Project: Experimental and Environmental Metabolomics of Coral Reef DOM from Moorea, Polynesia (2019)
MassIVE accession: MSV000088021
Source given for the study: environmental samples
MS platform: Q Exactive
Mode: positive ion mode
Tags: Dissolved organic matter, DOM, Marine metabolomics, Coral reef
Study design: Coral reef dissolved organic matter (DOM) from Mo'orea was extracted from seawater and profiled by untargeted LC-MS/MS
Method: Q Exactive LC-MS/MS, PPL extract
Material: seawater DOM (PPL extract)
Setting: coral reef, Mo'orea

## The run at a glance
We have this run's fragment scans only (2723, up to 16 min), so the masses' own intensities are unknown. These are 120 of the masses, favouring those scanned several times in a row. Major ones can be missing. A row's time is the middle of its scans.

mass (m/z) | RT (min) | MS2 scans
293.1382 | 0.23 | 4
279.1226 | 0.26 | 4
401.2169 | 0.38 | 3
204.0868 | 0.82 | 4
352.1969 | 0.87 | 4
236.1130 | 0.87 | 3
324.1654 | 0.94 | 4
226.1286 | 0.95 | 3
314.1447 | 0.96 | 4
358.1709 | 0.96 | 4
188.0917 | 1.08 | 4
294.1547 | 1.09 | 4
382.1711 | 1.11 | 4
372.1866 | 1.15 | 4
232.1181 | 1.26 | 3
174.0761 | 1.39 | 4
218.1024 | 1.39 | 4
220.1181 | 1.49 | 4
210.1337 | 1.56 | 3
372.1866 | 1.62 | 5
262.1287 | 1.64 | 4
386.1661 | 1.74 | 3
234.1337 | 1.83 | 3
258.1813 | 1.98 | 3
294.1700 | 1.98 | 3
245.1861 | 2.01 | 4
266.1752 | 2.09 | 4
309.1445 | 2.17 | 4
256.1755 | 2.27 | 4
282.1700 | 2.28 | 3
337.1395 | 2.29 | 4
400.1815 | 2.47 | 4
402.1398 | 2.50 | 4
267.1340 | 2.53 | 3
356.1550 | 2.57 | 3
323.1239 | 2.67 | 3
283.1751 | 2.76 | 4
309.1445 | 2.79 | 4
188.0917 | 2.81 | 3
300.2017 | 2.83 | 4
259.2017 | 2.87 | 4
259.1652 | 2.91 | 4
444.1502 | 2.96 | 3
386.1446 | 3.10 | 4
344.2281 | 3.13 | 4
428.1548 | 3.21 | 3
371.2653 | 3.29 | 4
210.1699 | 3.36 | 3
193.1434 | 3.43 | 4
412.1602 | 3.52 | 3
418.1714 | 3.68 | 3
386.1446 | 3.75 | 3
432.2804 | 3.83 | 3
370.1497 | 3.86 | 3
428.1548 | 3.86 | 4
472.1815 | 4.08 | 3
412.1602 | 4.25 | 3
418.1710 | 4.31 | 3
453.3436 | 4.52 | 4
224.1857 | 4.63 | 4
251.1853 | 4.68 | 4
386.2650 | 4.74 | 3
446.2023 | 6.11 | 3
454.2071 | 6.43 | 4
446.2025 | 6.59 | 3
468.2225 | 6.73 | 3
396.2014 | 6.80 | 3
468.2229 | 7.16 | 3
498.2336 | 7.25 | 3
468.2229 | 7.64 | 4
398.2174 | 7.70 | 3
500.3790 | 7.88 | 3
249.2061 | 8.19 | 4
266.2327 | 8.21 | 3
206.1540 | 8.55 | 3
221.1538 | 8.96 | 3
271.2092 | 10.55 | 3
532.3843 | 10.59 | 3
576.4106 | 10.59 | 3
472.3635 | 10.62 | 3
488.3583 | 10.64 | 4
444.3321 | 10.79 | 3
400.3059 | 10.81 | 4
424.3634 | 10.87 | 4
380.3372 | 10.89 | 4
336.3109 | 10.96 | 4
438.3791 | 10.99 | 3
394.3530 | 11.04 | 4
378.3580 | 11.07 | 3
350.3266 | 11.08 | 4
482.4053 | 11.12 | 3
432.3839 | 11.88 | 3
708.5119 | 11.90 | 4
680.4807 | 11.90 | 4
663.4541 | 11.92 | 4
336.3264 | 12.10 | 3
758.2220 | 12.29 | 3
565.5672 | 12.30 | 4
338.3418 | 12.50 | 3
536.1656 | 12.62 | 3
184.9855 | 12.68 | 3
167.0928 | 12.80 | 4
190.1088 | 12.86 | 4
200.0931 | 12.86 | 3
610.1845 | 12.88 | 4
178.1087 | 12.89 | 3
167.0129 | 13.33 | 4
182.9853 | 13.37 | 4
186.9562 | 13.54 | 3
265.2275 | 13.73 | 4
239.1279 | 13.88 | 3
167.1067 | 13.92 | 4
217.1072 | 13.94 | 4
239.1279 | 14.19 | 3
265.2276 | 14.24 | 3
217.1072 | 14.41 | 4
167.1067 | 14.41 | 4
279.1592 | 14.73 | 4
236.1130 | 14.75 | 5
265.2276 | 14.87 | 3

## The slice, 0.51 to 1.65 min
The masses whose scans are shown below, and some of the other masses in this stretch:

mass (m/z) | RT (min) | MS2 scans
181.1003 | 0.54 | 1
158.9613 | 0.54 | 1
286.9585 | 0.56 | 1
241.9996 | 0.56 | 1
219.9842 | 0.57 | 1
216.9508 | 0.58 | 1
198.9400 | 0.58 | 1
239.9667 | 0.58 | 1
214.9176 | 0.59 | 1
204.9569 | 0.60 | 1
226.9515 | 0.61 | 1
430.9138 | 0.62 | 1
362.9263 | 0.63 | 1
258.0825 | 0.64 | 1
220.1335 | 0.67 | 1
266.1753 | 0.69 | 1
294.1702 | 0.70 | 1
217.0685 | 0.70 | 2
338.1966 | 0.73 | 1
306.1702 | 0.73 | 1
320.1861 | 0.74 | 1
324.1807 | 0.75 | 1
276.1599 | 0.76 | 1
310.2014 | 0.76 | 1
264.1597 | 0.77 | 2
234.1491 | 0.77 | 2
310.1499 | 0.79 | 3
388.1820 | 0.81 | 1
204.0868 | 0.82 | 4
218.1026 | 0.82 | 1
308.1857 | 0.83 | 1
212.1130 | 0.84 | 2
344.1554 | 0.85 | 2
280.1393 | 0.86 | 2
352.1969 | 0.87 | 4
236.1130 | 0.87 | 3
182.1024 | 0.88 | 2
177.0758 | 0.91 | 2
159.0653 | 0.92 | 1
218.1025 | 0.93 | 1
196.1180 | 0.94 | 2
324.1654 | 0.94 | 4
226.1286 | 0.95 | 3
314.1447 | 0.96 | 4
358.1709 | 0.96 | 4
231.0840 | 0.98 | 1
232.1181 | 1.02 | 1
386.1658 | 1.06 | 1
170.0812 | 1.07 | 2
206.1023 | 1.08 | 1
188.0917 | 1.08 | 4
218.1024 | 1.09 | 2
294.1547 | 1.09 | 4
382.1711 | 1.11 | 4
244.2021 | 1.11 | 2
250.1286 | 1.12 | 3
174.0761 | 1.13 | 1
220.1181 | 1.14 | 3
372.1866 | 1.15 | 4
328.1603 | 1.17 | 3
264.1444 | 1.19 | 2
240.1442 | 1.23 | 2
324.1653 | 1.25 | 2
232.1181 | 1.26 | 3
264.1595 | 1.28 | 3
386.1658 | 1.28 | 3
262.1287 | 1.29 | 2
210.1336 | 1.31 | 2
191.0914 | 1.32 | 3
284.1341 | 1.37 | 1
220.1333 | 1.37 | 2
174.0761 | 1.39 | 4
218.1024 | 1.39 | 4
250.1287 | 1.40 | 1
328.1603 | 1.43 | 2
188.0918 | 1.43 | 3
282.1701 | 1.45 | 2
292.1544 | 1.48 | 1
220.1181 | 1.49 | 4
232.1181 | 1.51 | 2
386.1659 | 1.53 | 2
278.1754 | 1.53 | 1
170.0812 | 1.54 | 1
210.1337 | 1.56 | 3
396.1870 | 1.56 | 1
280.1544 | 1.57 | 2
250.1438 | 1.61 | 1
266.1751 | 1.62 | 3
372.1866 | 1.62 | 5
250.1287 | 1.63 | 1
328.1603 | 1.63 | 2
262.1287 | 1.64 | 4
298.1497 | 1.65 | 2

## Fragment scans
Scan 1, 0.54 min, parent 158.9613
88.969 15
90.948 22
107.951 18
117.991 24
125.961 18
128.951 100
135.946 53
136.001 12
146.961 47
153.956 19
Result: Likely salt cluster ion.

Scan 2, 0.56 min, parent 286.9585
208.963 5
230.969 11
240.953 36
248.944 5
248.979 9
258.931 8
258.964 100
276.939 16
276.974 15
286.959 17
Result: Likely inorganic or metal-containing ion.

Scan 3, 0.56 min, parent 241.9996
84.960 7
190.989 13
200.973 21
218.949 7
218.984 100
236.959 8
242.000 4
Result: Likely inorganic or metal-containing ion.

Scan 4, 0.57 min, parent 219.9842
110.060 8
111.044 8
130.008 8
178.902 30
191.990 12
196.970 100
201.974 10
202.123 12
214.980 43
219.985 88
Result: Likely inorganic or metal-containing ion. A better scan would help confirm this.

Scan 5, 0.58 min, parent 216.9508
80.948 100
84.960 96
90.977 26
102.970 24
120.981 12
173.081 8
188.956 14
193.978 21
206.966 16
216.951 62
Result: Likely inorganic or metal-containing ion.

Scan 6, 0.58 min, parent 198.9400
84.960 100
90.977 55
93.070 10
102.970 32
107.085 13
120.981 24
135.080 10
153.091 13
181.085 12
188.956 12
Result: Likely calcium adduct ion: CaCH3O9+.

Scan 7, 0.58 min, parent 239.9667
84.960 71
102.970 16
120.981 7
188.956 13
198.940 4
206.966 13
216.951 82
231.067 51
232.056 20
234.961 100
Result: Likely inorganic or metal-containing ion.

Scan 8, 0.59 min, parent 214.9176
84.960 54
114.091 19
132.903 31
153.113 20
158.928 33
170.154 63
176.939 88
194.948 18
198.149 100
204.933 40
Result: No confident formula. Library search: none.

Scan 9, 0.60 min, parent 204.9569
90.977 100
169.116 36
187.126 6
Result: Likely inorganic or metal-containing ion. A better scan would help confirm this.

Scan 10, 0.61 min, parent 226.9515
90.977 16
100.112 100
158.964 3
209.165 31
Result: Likely salt cluster ion. A better scan would help confirm this.

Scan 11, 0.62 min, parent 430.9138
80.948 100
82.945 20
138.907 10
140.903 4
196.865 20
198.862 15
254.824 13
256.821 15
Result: Likely salt cluster ion.

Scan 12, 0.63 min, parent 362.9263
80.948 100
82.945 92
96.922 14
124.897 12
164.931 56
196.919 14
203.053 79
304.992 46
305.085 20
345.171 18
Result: Likely salt cluster ion. A better scan would help confirm this.

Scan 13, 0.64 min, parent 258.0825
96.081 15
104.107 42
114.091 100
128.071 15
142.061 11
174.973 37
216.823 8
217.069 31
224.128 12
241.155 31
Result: By mass alone: 142.061 C5H8N3O2+. No confident formula. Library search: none.

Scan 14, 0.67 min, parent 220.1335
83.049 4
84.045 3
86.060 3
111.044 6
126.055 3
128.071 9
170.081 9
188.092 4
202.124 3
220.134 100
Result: C13H18NO2+; most likely C13H17NO2 as [M+H]+. No structure assigned.
Peaks: 83.049 C5H7O+ | 84.045 C4H6NO+ | 86.060 C4H8NO+ | 111.044 C6H7O2+ | 126.055 C6H8NO2+ (C7H10 lost) | 128.071 C6H10NO2+ (C7H8 lost) | 202.124 C13H16NO+ (H2O lost) | 220.134 precursor

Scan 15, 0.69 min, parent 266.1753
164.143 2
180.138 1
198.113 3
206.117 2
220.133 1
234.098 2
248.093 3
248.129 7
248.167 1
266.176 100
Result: Composition C15H24NO3+; not identified further. A better scan would help confirm this.

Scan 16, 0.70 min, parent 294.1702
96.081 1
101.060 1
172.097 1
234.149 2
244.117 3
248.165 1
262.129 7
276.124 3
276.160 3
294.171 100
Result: Ion formula probably C16H24NO4+.
Peaks: 96.081 C6H10N+ | 101.060 C5H9O2+ | 172.097 C8H14NO3+ | 234.149 C14H20NO2+ (C2H4O2 lost) | 248.165 C15H22NO2+ (CH2O2 lost) | 276.160 C16H22NO3+ (H2O lost) | 294.171 precursor

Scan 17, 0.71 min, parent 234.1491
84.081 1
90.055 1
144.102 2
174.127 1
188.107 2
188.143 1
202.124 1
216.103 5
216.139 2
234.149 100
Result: Ion formula probably C14H20NO2+.
Peaks: 84.081 C5H10N+ | 90.055 C3H8NO2+ | 144.102 C7H14NO2+ (C7H6 lost) | 174.127 C12H16N+ (C2H4O2 lost) | 188.107 C12H14NO+ (C2H6O lost) | 188.143 C13H18N+ (CH2O2 lost) | 202.124 C13H16NO+ (CH4O lost) | 216.139 C14H18NO+ (H2O lost) | 234.149 precursor

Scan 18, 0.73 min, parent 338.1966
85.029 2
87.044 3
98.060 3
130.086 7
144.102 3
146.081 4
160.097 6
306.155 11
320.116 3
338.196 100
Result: Ion formula probably C18H28NO5+. A better scan would help confirm this.
Ranked candidates for C18H27NO5 [M+H]+: Propanidid, CCCOC(=O)Cc1ccc(OCC(=O)N(CC)CC)c(OC)c1: 0.17 | other: 0.83
Peaks: 85.029 C4H5O2+ | 87.044 C4H7O2+ | 98.060 C5H8NO+ | 130.086 C6H12NO2+ | 144.102 C7H14NO2+ | 146.081 C6H12NO3+ | 160.097 C7H14NO3+ | 338.196 precursor

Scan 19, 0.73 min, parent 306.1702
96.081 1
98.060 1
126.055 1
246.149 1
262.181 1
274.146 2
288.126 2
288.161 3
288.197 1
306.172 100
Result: Composition C17H24NO4+; not identified further.
Peaks: 96.081 C6H10N+ | 98.060 C5H8NO+ | 126.055 C6H8NO2+ | 246.149 C15H20NO2+ (C2H4O2 lost) | 262.181 C16H24NO2+ (CO2 lost) | 306.172 precursor

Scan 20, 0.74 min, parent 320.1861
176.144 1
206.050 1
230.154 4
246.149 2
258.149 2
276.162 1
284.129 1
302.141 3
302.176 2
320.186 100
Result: Ion formula probably C18H26NO4+.
Peaks: 176.144 C12H18N+ | 230.154 C15H20NO+ (C3H6O3 lost) | 246.149 C15H20NO2+ (C3H6O2 lost) | 258.149 C16H20NO2+ (C2H6O2 lost) | 302.176 C18H24NO3+ (H2O lost) | 320.186 precursor

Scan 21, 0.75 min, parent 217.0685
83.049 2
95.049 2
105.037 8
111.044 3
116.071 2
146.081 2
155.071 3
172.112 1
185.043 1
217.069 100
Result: Ion formula probably C7H14NaO6+.

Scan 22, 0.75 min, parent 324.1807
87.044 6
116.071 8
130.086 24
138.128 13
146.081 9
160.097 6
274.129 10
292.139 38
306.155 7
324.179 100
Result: Ion formula probably C17H26NO5+. A better scan would help confirm this.
Peaks: 87.044 C4H7O2+ | 160.097 C7H14NO3+ | 324.179 precursor

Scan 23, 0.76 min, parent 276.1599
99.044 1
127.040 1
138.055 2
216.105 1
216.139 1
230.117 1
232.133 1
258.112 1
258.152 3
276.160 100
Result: Composition C16H22NO3+; not identified further.
Peaks: 99.044 C5H7O2+ | 127.040 C6H7O3+ | 138.055 C7H8NO2+ | 216.139 C14H18NO+ (C2H4O2 lost) | 230.117 C14H16NO2+ (C2H6O lost) | 232.133 C14H18NO2+ (C2H4O lost) | 276.160 precursor

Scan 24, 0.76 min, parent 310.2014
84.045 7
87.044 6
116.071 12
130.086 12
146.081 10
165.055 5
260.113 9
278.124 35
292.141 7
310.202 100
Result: Ion formula probably C17H28NO4+.
Peaks: 84.045 C4H6NO+ | 87.044 C4H7O2+ | 116.071 C5H10NO2+ | 130.086 C6H12NO2+ | 146.081 C6H12NO3+ | 165.055 C9H9O3+ | 310.202 precursor

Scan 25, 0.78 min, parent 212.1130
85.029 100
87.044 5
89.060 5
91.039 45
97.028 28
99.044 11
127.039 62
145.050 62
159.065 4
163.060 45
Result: [M+NH4]+ of C7H14O6; a weak lead is Methyl beta-galactoside, COC1OC(CO)C(O)C(O)C1O or something close to it.
Peaks: 85.029 C4H5O2+ | 87.044 C4H7O2+ | 89.060 C4H9O2+ | 91.039 C3H7O3+ | 97.028 C5H5O2+ | 99.044 C5H7O2+ | 127.039 C6H7O3+ | 145.050 C6H9O4+ | 163.060 C6H11O5+

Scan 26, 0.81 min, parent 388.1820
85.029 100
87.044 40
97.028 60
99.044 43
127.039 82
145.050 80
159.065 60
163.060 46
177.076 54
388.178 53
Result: By mass alone: 163.060 C6H11O5+, 159.065 C7H11O4+, 145.050 C6H9O4+, 127.039 C6H7O3+, 99.044 C5H7O2+, 97.028 C5H5O2+, 87.044 C4H7O2+, 85.029 C4H5O2+. Often a marker: 163.060 (hexose oxonium); isomers are possible. No confident formula. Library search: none.

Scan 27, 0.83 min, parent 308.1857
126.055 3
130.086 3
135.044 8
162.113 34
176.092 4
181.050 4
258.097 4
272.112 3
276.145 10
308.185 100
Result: Composition C17H26NO4+; not identified further. A better scan would help confirm this.
Peaks: 126.055 C6H8NO2+ | 130.086 C6H12NO2+ | 135.044 C8H7O2+ | 162.113 C7H16NO3+ | 176.092 C7H14NO4+ | 181.050 C9H9O4+ | 308.185 precursor

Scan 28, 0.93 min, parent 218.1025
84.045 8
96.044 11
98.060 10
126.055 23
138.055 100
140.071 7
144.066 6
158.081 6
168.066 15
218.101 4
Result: [M+H-H2O]+ of C9H17NO6; a weak lead is COC1C(CO)OC(O)C(NC(C)=O)C1O or something close to it.
Ranked candidates for C9H17NO6 [M+H-H2O]+: COC1C(CO)OC(O)C(NC(C)=O)C1O: 0.16 | COC1C(O)C(CO)OC(O)C1NC(C)=O: 0.16 | COCC1OC(O)C(NC(C)=O)C(O)C1O: 0.09 | Methyl 2-acetamido-2-deoxy-glucopyranoside, COC1OC(CO)C(O)C(O)C1NC(C)=O: 0.07 | other: 0.52
Peaks: 84.045 C4H6NO+ | 96.044 C5H6NO+ | 98.060 C5H8NO+ | 126.055 C6H8NO2+ (C3H8O3 lost) | 138.055 C7H8NO2+ | 140.071 C7H10NO2+ (C2H6O3 lost) | 144.066 C6H10NO3+ (C3H6O2 lost) | 158.081 C7H12NO3+ (C2H4O2 lost) | 168.066 C8H10NO3+ | 218.101 precursor

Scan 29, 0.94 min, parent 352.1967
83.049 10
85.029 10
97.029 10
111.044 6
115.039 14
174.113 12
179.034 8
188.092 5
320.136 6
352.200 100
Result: Tentative formulas, best first: C15H30NO8+ 0.71. If C15H30NO8+: assigned ions: 188.092 C8H14NO4+, 179.034 C9H7O4+, 174.113 C8H16NO3+, 115.039 C5H7O3+, 111.044 C6H7O2+, 97.029 C5H5O2+, 85.029 C4H5O2+, 83.049 C5H7O+. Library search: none.

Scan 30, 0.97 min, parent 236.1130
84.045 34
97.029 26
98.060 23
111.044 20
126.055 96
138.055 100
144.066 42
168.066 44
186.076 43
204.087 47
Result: [M+H]+ of C9H17NO6; probably Methyl 2-acetamido-2-deoxy-glucopyranoside, COC1OC(CO)C(O)C(O)C1NC(C)=O or a near isomer.
Peaks: 84.045 C4H6NO+ | 97.029 C5H5O2+ | 98.060 C5H8NO+ | 111.044 C6H7O2+ | 126.055 C6H8NO2+ | 138.055 C7H8NO2+ | 144.066 C6H10NO3+ (C3H8O3 lost) | 168.066 C8H10NO3+ | 186.076 C8H12NO4+ | 204.087 C8H14NO5+ (CH4O lost)

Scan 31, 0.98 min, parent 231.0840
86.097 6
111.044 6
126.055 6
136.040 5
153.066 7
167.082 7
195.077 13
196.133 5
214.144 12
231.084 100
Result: By mass alone: 167.082 C8H11N2O2+, 153.066 C7H9N2O2+, 126.055 C6H8NO2+. No confident formula. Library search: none.

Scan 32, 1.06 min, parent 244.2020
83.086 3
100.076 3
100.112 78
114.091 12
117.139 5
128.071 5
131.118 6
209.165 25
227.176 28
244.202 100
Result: Tentatively N'-(6-aminohexyl)hexanediamide, NCCCCCCNC(=O)CCCCC(N)=O (C12H25N3O2, [M+H]+).
Ranked candidates for C12H25N3O2 [M+H]+: N'-(6-aminohexyl)hexanediamide, NCCCCCCNC(=O)CCCCC(N)=O: 0.52 | other: 0.48
Peaks: 100.112 C6H14N+ | 114.091 C6H12NO+ | 117.139 C6H17N2+ | 128.071 C6H10NO2+ | 131.118 C6H15N2O+ | 209.165 C12H21N2O+ (H2O + NH3 lost) | 227.176 C12H23N2O2+ (NH3 lost) | 244.202 precursor

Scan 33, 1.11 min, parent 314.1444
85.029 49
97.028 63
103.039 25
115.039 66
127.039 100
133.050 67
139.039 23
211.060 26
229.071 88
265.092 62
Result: [M+NH4]+ of C11H20O9; a weak lead is COC(=O)C1(OC)CC(O)C(O)C(C(O)C(O)CO)O1 or something close to it. Class: Organooxygen compounds.
Ranked candidates for C11H20O9 [M+NH4]+: COC(=O)C1(OC)CC(O)C(O)C(C(O)C(O)CO)O1: 0.20 | other: 0.80
Peaks: 85.029 C4H5O2+ | 97.028 C5H5O2+ | 103.039 C4H7O3+ | 115.039 C5H7O3+ | 127.039 C6H7O3+ | 133.050 C5H9O4+ | 139.039 C7H7O3+ | 211.060 C10H11O5+ | 229.071 C10H13O6+ | 265.092 C10H17O8+

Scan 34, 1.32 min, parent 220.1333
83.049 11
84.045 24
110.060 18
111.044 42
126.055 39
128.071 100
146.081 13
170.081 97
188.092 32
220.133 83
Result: C13H18NO2+; most likely C13H17NO2 as [M+H]+. No structure assigned.
Peaks: 83.049 C5H7O+ | 84.045 C4H6NO+ | 110.060 C6H8NO+ | 111.044 C6H7O2+ | 126.055 C6H8NO2+ (C7H10 lost) | 128.071 C6H10NO2+ (C7H8 lost) | 220.133 precursor

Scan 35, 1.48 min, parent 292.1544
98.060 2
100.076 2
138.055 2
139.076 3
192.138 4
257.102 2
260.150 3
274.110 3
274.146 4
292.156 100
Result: By mass alone: 139.076 C8H11O2+, 138.055 C7H8NO2+, 100.076 C5H10NO+, 98.060 C5H8NO+. No confident formula. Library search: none.

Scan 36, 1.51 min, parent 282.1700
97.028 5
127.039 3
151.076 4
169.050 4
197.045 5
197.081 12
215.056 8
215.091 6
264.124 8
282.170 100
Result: Ion formula probably C15H24NO4+.
Peaks: 97.028 C5H5O2+ | 127.039 C6H7O3+ | 151.076 C9H11O2+ | 169.050 C8H9O4+ | 197.081 C10H13O4+ (C5H11N lost) | 282.170 precursor

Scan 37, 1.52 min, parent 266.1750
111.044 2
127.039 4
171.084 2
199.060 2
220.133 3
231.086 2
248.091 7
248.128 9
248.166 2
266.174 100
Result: Ion formula probably C15H24NO3+.

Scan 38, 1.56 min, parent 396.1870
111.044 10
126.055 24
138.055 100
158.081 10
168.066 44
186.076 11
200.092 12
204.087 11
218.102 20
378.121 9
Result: [M+H]+ of C16H29NO10; a weak lead is COC1OC(C)C(OC2OC(CO)C(O)C(OC)C2NC(C)=O)C(O)C1O or something close to it. Class: Organooxygen compounds.
Peaks: 111.044 C6H7O2+ | 126.055 C6H8NO2+ | 138.055 C7H8NO2+ | 158.081 C7H12NO3+ | 168.066 C8H10NO3+ | 186.076 C8H12NO4+ | 200.092 C9H14NO4+ | 204.087 C8H14NO5+ | 218.102 C9H16NO5+

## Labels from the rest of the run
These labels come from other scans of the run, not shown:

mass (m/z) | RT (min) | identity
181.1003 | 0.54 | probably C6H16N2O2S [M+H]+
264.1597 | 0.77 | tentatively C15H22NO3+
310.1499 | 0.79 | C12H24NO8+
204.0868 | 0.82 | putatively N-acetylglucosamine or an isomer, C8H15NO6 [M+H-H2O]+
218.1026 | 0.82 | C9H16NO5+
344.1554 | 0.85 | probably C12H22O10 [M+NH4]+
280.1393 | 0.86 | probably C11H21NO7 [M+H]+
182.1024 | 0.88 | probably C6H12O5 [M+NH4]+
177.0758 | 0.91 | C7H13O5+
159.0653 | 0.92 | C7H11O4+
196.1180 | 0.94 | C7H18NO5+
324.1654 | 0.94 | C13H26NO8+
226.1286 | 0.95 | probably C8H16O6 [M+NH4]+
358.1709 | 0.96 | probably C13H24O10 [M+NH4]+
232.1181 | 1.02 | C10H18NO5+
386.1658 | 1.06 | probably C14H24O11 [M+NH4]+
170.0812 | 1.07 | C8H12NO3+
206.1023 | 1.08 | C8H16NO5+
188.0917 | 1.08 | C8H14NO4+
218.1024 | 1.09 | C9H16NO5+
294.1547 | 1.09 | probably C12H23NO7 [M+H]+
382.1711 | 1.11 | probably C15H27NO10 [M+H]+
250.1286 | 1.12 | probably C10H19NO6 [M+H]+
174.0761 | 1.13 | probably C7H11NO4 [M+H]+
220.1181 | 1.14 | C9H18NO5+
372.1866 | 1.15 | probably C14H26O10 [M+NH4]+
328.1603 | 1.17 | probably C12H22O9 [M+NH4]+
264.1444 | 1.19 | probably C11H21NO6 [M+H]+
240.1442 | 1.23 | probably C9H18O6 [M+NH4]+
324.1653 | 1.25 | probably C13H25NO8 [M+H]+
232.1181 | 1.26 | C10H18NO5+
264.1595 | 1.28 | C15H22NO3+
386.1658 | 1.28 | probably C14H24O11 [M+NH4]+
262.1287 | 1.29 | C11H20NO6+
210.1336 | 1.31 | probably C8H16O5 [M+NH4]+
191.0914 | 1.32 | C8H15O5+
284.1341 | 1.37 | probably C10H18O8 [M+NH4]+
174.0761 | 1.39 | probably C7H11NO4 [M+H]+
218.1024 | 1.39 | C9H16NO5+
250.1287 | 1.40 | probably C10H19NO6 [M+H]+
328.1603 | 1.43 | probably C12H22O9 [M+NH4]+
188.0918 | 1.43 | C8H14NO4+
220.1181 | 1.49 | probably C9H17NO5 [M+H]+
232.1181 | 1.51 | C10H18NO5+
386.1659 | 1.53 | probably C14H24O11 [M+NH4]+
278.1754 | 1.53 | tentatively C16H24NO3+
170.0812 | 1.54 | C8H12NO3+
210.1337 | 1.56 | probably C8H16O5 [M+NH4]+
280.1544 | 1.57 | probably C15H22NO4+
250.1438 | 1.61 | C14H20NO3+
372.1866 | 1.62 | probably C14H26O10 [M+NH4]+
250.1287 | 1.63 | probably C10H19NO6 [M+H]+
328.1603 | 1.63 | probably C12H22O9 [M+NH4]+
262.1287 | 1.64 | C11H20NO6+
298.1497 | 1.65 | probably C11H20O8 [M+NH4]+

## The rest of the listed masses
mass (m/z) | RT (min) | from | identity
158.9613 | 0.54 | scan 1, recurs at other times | probably a salt cluster ion (perhaps background, or a peak's tail)
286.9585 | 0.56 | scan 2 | probably an inorganic or metal-containing ion
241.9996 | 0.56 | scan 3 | probably an inorganic or metal-containing ion
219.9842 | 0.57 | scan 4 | probably an inorganic or metal-containing ion
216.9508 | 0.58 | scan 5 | probably an inorganic or metal-containing ion
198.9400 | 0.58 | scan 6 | probably a calcium adduct ion
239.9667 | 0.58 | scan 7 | probably an inorganic or metal-containing ion
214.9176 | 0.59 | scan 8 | no label
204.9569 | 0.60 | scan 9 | probably an inorganic or metal-containing ion
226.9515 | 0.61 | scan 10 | probably a salt cluster ion
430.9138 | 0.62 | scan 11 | probably a salt cluster ion
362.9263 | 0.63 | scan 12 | probably a salt cluster ion
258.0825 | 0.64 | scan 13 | no label
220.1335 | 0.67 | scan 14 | probably C13H17NO2 [M+H]+
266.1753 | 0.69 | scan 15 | probably C15H24NO3+
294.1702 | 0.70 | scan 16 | tentatively C16H24NO4+
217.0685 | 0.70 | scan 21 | tentatively C7H14NaO6+
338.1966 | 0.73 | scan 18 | tentatively C18H28NO5+
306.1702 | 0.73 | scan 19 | C17H24NO4+
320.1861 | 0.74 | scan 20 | tentatively C18H26NO4+
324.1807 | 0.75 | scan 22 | tentatively C17H26NO5+
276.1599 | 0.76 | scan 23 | C16H22NO3+
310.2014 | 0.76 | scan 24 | tentatively C17H28NO4+
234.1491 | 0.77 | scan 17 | tentatively C14H20NO2+
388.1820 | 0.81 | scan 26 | no label
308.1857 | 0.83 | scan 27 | probably C17H26NO4+
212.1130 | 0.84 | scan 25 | tentatively Methyl beta-galactoside or an isomer, C7H14O6 [M+NH4]+
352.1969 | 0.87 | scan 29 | no label
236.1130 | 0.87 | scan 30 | likely Methyl 2-acetamido-2-deoxy-glucopyranoside or an isomer, C9H17NO6 [M+H]+
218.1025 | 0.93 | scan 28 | tentatively COC1C(CO)OC(O)C(NC(C)=O)C1O or an isomer, C9H17NO6 [M+H-H2O]+
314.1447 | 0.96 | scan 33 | tentatively COC(=O)C1(OC)CC(O)C(O)C(C(O)C(O)CO)O1 or an isomer, C11H20O9 [M+NH4]+
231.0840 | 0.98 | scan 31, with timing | probably [M+Na]+ of the molecule that gives 226.1286 (C8H16O6)
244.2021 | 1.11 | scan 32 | tentatively N'-(6-aminohexyl)hexanediamide, C12H25N3O2 [M+H]+, usually a lab contaminant
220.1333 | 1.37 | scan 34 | probably C13H17NO2 [M+H]+
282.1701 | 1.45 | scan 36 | tentatively C15H24NO4+
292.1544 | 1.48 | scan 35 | no label
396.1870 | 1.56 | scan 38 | tentatively COC1OC(C)C(OC2OC(CO)C(O)C(OC)C2NC(C)=O)C(O)C1O or an isomer, C16H29NO10 [M+H]+
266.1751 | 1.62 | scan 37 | tentatively C15H24NO3+

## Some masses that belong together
- At 0.95 min, 2 masses probably come from one molecule, C8H16O6: 226.1286 [M+NH4]+ and 231.0840 [M+Na]+.